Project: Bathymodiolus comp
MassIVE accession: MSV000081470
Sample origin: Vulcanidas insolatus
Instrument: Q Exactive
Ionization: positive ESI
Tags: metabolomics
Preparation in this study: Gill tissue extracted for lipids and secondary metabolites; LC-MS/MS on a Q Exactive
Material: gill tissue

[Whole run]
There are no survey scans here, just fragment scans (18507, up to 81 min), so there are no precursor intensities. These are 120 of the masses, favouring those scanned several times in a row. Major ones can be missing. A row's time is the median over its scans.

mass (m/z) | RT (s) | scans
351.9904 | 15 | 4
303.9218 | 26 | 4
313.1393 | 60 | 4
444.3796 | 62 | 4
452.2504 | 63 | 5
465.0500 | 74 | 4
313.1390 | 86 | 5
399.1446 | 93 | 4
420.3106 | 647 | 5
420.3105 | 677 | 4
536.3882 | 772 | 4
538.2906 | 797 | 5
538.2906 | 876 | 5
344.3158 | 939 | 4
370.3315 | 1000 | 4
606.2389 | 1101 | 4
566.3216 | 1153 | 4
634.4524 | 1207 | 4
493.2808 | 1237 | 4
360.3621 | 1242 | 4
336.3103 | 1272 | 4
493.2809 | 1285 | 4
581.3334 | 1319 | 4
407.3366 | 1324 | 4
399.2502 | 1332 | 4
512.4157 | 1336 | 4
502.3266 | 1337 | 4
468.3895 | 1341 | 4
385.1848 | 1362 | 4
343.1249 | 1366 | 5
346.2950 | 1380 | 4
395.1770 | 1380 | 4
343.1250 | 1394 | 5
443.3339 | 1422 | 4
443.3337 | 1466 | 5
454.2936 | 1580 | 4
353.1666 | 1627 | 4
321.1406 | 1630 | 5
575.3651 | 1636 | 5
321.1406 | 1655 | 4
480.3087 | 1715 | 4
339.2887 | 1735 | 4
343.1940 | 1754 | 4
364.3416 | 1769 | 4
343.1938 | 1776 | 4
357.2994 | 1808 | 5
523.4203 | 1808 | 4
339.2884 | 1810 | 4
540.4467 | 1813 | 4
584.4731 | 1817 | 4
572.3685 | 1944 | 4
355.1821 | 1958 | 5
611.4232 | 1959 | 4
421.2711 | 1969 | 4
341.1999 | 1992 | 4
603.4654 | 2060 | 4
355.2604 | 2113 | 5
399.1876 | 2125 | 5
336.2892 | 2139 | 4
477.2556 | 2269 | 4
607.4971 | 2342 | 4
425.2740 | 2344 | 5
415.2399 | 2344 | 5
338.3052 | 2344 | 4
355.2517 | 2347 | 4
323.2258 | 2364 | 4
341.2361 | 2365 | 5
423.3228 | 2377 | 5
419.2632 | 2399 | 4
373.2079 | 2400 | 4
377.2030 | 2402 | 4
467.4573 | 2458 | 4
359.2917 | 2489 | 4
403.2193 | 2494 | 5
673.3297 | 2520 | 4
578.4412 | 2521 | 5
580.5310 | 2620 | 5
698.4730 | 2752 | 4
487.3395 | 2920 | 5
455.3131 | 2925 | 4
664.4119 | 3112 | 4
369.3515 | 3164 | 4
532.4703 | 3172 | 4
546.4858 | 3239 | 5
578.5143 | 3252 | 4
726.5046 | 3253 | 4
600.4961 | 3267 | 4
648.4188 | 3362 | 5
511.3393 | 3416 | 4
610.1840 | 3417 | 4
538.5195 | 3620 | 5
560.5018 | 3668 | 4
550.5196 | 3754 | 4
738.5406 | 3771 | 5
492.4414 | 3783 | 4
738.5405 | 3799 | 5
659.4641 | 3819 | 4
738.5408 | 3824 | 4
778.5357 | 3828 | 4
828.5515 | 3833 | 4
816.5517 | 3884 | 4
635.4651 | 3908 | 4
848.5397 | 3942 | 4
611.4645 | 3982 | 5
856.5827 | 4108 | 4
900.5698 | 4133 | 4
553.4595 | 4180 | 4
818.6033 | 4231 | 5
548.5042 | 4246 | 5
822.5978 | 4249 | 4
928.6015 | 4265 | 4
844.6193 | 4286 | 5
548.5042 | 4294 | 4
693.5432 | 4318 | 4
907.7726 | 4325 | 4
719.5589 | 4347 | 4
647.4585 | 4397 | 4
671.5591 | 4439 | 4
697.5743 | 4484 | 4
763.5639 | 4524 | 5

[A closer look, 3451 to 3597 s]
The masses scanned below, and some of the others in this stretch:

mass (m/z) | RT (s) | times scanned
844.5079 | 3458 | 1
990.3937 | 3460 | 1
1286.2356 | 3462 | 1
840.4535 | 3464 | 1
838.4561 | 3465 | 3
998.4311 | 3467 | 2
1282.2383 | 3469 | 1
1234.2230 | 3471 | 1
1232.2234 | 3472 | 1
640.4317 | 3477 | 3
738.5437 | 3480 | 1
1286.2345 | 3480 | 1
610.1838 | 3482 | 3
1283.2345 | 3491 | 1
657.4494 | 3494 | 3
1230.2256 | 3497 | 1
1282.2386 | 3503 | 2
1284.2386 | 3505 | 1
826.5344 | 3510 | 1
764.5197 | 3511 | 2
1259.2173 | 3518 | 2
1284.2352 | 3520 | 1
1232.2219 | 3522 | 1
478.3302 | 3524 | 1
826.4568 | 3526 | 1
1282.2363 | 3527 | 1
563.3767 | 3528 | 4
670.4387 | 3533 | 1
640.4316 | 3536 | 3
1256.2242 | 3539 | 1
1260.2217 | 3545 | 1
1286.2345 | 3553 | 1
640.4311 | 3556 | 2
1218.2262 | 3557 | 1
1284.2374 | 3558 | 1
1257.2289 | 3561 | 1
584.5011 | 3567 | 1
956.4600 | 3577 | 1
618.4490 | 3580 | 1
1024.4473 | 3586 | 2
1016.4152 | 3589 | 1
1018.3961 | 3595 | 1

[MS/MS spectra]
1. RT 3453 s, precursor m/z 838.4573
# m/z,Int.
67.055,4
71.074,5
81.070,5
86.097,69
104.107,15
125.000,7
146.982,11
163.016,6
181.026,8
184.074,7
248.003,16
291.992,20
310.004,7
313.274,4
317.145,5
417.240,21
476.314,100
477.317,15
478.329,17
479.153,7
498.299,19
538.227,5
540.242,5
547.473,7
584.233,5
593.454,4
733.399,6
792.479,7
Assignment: Fragments with one fitting formula: 104.107 C5H14NO+, 86.097 C5H12N+.

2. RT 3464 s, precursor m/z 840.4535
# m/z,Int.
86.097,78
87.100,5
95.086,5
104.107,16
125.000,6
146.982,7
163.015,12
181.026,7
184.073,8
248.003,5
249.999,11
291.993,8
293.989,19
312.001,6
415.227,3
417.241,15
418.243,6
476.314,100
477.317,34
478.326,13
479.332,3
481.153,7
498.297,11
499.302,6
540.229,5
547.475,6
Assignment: Fragments with one fitting formula: 104.107 C5H14NO+, 86.097 C5H12N+. Often a marker: 104.107 (choline); isomers are possible.

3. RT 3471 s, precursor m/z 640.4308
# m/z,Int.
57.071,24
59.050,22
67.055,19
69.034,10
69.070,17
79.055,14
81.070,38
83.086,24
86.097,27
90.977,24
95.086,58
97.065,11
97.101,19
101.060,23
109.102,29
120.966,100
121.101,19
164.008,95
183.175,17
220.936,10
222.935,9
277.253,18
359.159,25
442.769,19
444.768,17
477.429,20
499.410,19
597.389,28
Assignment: Ion formula C33H64NNaO7P+; adduct and structure open.
Peak formulas, by exact mass:
- m/z 57.071 C4H9+
- m/z 59.050 C3H7O+
- m/z 67.055 C5H7+
- m/z 69.034 C4H5O+
- m/z 69.070 C5H9+
- m/z 79.055 C6H7+
- m/z 81.070 C6H9+
- m/z 83.086 C6H11+
- m/z 86.097 C5H12N+
- m/z 95.086 C7H11+
- m/z 97.065 C6H9O+
- m/z 97.101 C7H13+
- m/z 101.060 C5H9O2+
- m/z 109.102 C8H13+
- m/z 121.101 C9H13+
- m/z 164.008 C2H8NNaO4P+
- m/z 183.175 C12H23O+
- m/z 277.253 C19H33O+
- m/z 477.429 C29H58NaO3+
- m/z 597.389 C31H59NaO7P+ (loss of C2H5N)

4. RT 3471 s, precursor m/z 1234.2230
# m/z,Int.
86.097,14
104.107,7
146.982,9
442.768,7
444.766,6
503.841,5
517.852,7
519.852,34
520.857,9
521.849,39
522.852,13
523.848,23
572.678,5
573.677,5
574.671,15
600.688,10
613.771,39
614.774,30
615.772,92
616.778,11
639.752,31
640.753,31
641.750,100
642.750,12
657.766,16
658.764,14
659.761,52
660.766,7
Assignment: Fragments with one fitting formula: 104.107 C5H14NO+, 86.097 C5H12N+.

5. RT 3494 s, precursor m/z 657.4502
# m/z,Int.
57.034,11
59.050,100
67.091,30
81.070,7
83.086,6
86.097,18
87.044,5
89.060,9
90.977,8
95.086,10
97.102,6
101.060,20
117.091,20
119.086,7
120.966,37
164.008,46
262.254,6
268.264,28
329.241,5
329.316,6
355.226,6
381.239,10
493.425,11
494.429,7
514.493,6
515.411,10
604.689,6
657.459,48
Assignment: Fragments with one fitting formula: 119.086 C9H11+, 117.091 C6H13O2+, 101.060 C5H9O2+, 97.102 C7H13+, 95.086 C7H11+, 89.060 C4H9O2+, 87.044 C4H7O2+, 86.097 C5H12N+, 83.086 C6H11+, 81.070 C6H9+. Often a marker: 86.097 (leucine or isoleucine immonium); isomers are possible.

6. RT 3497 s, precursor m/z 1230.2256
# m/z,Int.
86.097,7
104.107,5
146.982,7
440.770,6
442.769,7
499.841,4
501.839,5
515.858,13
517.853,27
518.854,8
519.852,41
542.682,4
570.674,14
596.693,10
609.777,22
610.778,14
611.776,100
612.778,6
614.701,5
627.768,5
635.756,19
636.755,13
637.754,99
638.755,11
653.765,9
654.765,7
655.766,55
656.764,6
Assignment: Fragments with one fitting formula: 104.107 C5H14NO+, 86.097 C5H12N+.

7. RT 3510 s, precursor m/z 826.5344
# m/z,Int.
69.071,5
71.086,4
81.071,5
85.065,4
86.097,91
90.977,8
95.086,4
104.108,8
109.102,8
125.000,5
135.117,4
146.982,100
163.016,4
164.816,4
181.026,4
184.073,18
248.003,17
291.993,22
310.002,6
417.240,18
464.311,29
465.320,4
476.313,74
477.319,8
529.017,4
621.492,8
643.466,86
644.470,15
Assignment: Fragments with one fitting formula: 109.102 C8H13+, 104.108 C5H14NO+, 86.097 C5H12N+, 81.071 C6H9+.

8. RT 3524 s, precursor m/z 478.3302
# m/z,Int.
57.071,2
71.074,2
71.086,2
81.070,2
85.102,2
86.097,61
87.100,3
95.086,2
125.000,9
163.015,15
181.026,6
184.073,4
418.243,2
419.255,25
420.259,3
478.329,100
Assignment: [M+H-H2O]+ of LPC 16:0, C24H50NO7P.
Peak formulas, by exact mass:
- m/z 86.097 C5H12N+
- m/z 125.000 C2H6O4P+
- m/z 163.015 C5H8O4P+
- m/z 181.026 C5H10O5P+
- m/z 184.073 C5H15NO4P+
- m/z 478.329 precursor

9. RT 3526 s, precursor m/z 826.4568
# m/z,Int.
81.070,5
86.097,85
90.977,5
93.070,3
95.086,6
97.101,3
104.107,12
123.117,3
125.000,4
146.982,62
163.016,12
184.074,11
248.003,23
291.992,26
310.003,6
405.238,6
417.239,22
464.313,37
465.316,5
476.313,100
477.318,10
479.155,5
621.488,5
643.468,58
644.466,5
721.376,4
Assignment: Ion formula probably C42H68NO15+. The call may need more than this one scan.
Peak formulas, by exact mass:
- m/z 81.070 C6H9+
- m/z 95.086 C7H11+
- m/z 464.313 C27H44O6+•
- m/z 476.313 C28H44O6+•
- m/z 479.155 C23H27O11+

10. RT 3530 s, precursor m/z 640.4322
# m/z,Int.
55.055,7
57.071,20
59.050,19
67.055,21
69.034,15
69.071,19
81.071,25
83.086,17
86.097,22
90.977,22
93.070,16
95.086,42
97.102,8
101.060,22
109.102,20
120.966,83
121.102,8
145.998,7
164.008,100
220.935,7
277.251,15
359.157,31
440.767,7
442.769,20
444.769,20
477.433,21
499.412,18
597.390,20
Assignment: Likely formula C33H64NO7P ([M+Na]+, ion C33H64NNaO7P+).
Peak formulas, by exact mass:
- m/z 55.055 C4H7+
- m/z 57.071 C4H9+
- m/z 59.050 C3H7O+
- m/z 67.055 C5H7+
- m/z 69.034 C4H5O+
- m/z 69.071 C5H9+
- m/z 81.071 C6H9+
- m/z 83.086 C6H11+
- m/z 86.097 C5H12N+
- m/z 93.070 C7H9+
- m/z 95.086 C7H11+
- m/z 97.102 C7H13+
- m/z 101.060 C5H9O2+
- m/z 109.102 C8H13+
- m/z 121.102 C9H13+
- m/z 145.998 C2H6NNaO3P+
- m/z 164.008 C2H8NNaO4P+
- m/z 277.251 C17H34NaO+
- m/z 477.433 C31H57O3+
- m/z 597.390 C31H59NaO7P+ (loss of C2H5N)

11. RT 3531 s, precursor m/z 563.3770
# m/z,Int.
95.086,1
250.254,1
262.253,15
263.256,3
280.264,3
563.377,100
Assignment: Ion formula C27H56NaO10+; adduct and structure open. This ion alone may not settle the call.

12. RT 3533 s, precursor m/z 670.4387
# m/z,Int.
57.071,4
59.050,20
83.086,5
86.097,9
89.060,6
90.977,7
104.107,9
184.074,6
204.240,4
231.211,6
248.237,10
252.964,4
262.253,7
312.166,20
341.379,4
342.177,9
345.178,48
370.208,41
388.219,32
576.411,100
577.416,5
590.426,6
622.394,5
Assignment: Fragments with one fitting formula: 104.107 C5H14NO+, 89.060 C4H9O2+, 86.097 C5H12N+, 83.086 C6H11+, 59.050 C3H7O+.

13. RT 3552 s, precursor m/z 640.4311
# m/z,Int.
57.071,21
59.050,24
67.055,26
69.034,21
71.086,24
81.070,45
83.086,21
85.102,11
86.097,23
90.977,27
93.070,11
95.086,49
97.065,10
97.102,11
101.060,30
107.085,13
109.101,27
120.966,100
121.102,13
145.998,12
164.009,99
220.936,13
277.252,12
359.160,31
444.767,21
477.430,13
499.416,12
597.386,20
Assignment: Ion formula C33H64NNaO7P+; adduct and structure open. Likely class: Glycerophospholipids.
Peak formulas, by exact mass:
- m/z 57.071 C4H9+
- m/z 59.050 C3H7O+
- m/z 67.055 C5H7+
- m/z 69.034 C4H5O+
- m/z 71.086 C5H11+
- m/z 81.070 C6H9+
- m/z 83.086 C6H11+
- m/z 85.102 C6H13+
- m/z 86.097 C5H12N+
- m/z 93.070 C7H9+
- m/z 95.086 C7H11+
- m/z 97.065 C6H9O+
- m/z 97.102 C7H13+
- m/z 101.060 C5H9O2+
- m/z 107.085 C8H11+
- m/z 109.101 C8H13+
- m/z 121.102 C9H13+
- m/z 145.998 C2H6NNaO3P+
- m/z 164.009 C2H8NNaO4P+
- m/z 277.252 C17H34NaO+
- m/z 359.160 C15H29NaO6P+

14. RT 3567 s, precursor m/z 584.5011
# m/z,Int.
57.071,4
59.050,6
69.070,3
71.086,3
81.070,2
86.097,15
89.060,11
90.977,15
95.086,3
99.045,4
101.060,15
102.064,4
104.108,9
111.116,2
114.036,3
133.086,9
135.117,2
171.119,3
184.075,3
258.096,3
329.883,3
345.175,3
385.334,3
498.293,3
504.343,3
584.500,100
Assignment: Fragments with one fitting formula: 135.117 C10H15+, 104.108 C5H14NO+, 101.060 C5H9O2+, 99.045 C5H7O2+, 95.086 C7H11+, 89.060 C4H9O2+, 86.097 C5H12N+, 81.070 C6H9+, 71.086 C5H11+, 69.070 C5H9+. Often a marker: 104.108 (choline), 89.060 (polyethylene glycol unit); isomers are possible.

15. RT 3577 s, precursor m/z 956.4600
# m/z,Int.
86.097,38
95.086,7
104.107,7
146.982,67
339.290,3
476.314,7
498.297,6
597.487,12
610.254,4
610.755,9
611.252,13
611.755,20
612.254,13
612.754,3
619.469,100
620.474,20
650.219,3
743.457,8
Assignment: Fragments with one fitting formula: 104.107 C5H14NO+, 95.086 C7H11+, 86.097 C5H12N+. Often a marker: 86.097 (leucine or isoleucine immonium); isomers are possible.

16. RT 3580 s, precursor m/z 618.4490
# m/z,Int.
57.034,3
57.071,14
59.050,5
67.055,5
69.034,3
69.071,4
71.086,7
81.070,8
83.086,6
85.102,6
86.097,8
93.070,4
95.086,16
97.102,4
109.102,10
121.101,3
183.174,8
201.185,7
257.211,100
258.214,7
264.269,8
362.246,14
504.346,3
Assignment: A weak lead: PE O-28:2, C33H64NO7P, [M+H]+.
Peak formulas, by exact mass:
- m/z 57.071 C4H9+
- m/z 59.050 C3H7O+
- m/z 67.055 C5H7+
- m/z 71.086 C5H11+
- m/z 81.070 C6H9+
- m/z 83.086 C6H11+
- m/z 85.102 C6H13+
- m/z 86.097 C5H12N+
- m/z 93.070 C7H9+
- m/z 95.086 C7H11+
- m/z 109.102 C8H13+
- m/z 183.174 C12H23O+
- m/z 201.185 C12H25O2+
- m/z 257.211 C15H29O3+
- m/z 264.269 C18H34N+
- m/z 362.246 C18H37NO4P+

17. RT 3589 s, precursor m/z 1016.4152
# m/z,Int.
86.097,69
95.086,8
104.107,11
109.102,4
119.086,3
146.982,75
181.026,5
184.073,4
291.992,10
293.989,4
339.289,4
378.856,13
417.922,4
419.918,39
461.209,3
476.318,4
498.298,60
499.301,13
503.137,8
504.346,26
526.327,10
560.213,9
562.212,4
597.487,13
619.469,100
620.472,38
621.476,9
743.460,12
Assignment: Fragments with one fitting formula: 104.107 C5H14NO+, 95.086 C7H11+, 86.097 C5H12N+.

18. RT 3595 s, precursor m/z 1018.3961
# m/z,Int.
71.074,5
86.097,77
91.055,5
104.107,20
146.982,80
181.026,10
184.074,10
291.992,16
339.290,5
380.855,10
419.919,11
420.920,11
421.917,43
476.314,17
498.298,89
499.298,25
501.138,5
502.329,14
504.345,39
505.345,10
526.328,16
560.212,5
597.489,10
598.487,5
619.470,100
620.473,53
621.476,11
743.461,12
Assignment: Fragments with one fitting formula: 104.107 C5H14NO+, 91.055 C7H7+, 86.097 C5H12N+. Often a marker: 104.107 (choline); isomers are possible.

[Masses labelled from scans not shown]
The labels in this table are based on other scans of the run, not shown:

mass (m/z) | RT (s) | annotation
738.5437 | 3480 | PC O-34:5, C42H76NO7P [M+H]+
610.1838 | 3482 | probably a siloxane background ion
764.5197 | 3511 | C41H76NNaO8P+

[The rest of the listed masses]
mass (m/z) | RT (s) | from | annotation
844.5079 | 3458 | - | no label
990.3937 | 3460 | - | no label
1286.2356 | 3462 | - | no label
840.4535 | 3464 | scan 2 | no label
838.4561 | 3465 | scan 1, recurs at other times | no label (perhaps background, or a peak's tail)
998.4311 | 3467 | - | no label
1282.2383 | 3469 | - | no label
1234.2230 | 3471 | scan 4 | no label
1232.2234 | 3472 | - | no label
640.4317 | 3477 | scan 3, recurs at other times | C33H64NNaO7P+ (perhaps background, or a peak's tail)
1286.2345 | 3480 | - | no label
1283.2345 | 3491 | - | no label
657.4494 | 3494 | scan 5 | no label
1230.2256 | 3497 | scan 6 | no label
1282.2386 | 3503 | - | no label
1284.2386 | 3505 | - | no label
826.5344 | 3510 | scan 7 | no label
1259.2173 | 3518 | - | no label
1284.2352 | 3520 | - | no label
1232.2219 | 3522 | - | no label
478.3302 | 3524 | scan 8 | LPC 16:0, C24H50NO7P [M+H-H2O]+
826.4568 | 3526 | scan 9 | tentatively C42H68NO15+
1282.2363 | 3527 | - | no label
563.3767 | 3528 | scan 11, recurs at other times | probably C27H56NaO10+ (perhaps background, or a peak's tail)
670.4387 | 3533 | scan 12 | no label
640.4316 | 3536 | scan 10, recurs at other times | probably C33H64NO7P [M+Na]+ (perhaps background, or a peak's tail)
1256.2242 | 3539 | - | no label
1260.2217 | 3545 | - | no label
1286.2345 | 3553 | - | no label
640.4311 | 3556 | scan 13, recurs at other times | C33H64NNaO7P+ (perhaps background, or a peak's tail)
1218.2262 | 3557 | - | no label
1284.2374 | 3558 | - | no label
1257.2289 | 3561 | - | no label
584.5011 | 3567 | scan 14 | no label
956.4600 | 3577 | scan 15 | no label
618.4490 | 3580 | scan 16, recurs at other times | tentatively PE O-28:2, C33H64NO7P [M+H]+ (perhaps background, or a peak's tail)
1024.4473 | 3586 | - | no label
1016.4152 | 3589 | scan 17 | no label
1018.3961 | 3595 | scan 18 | no label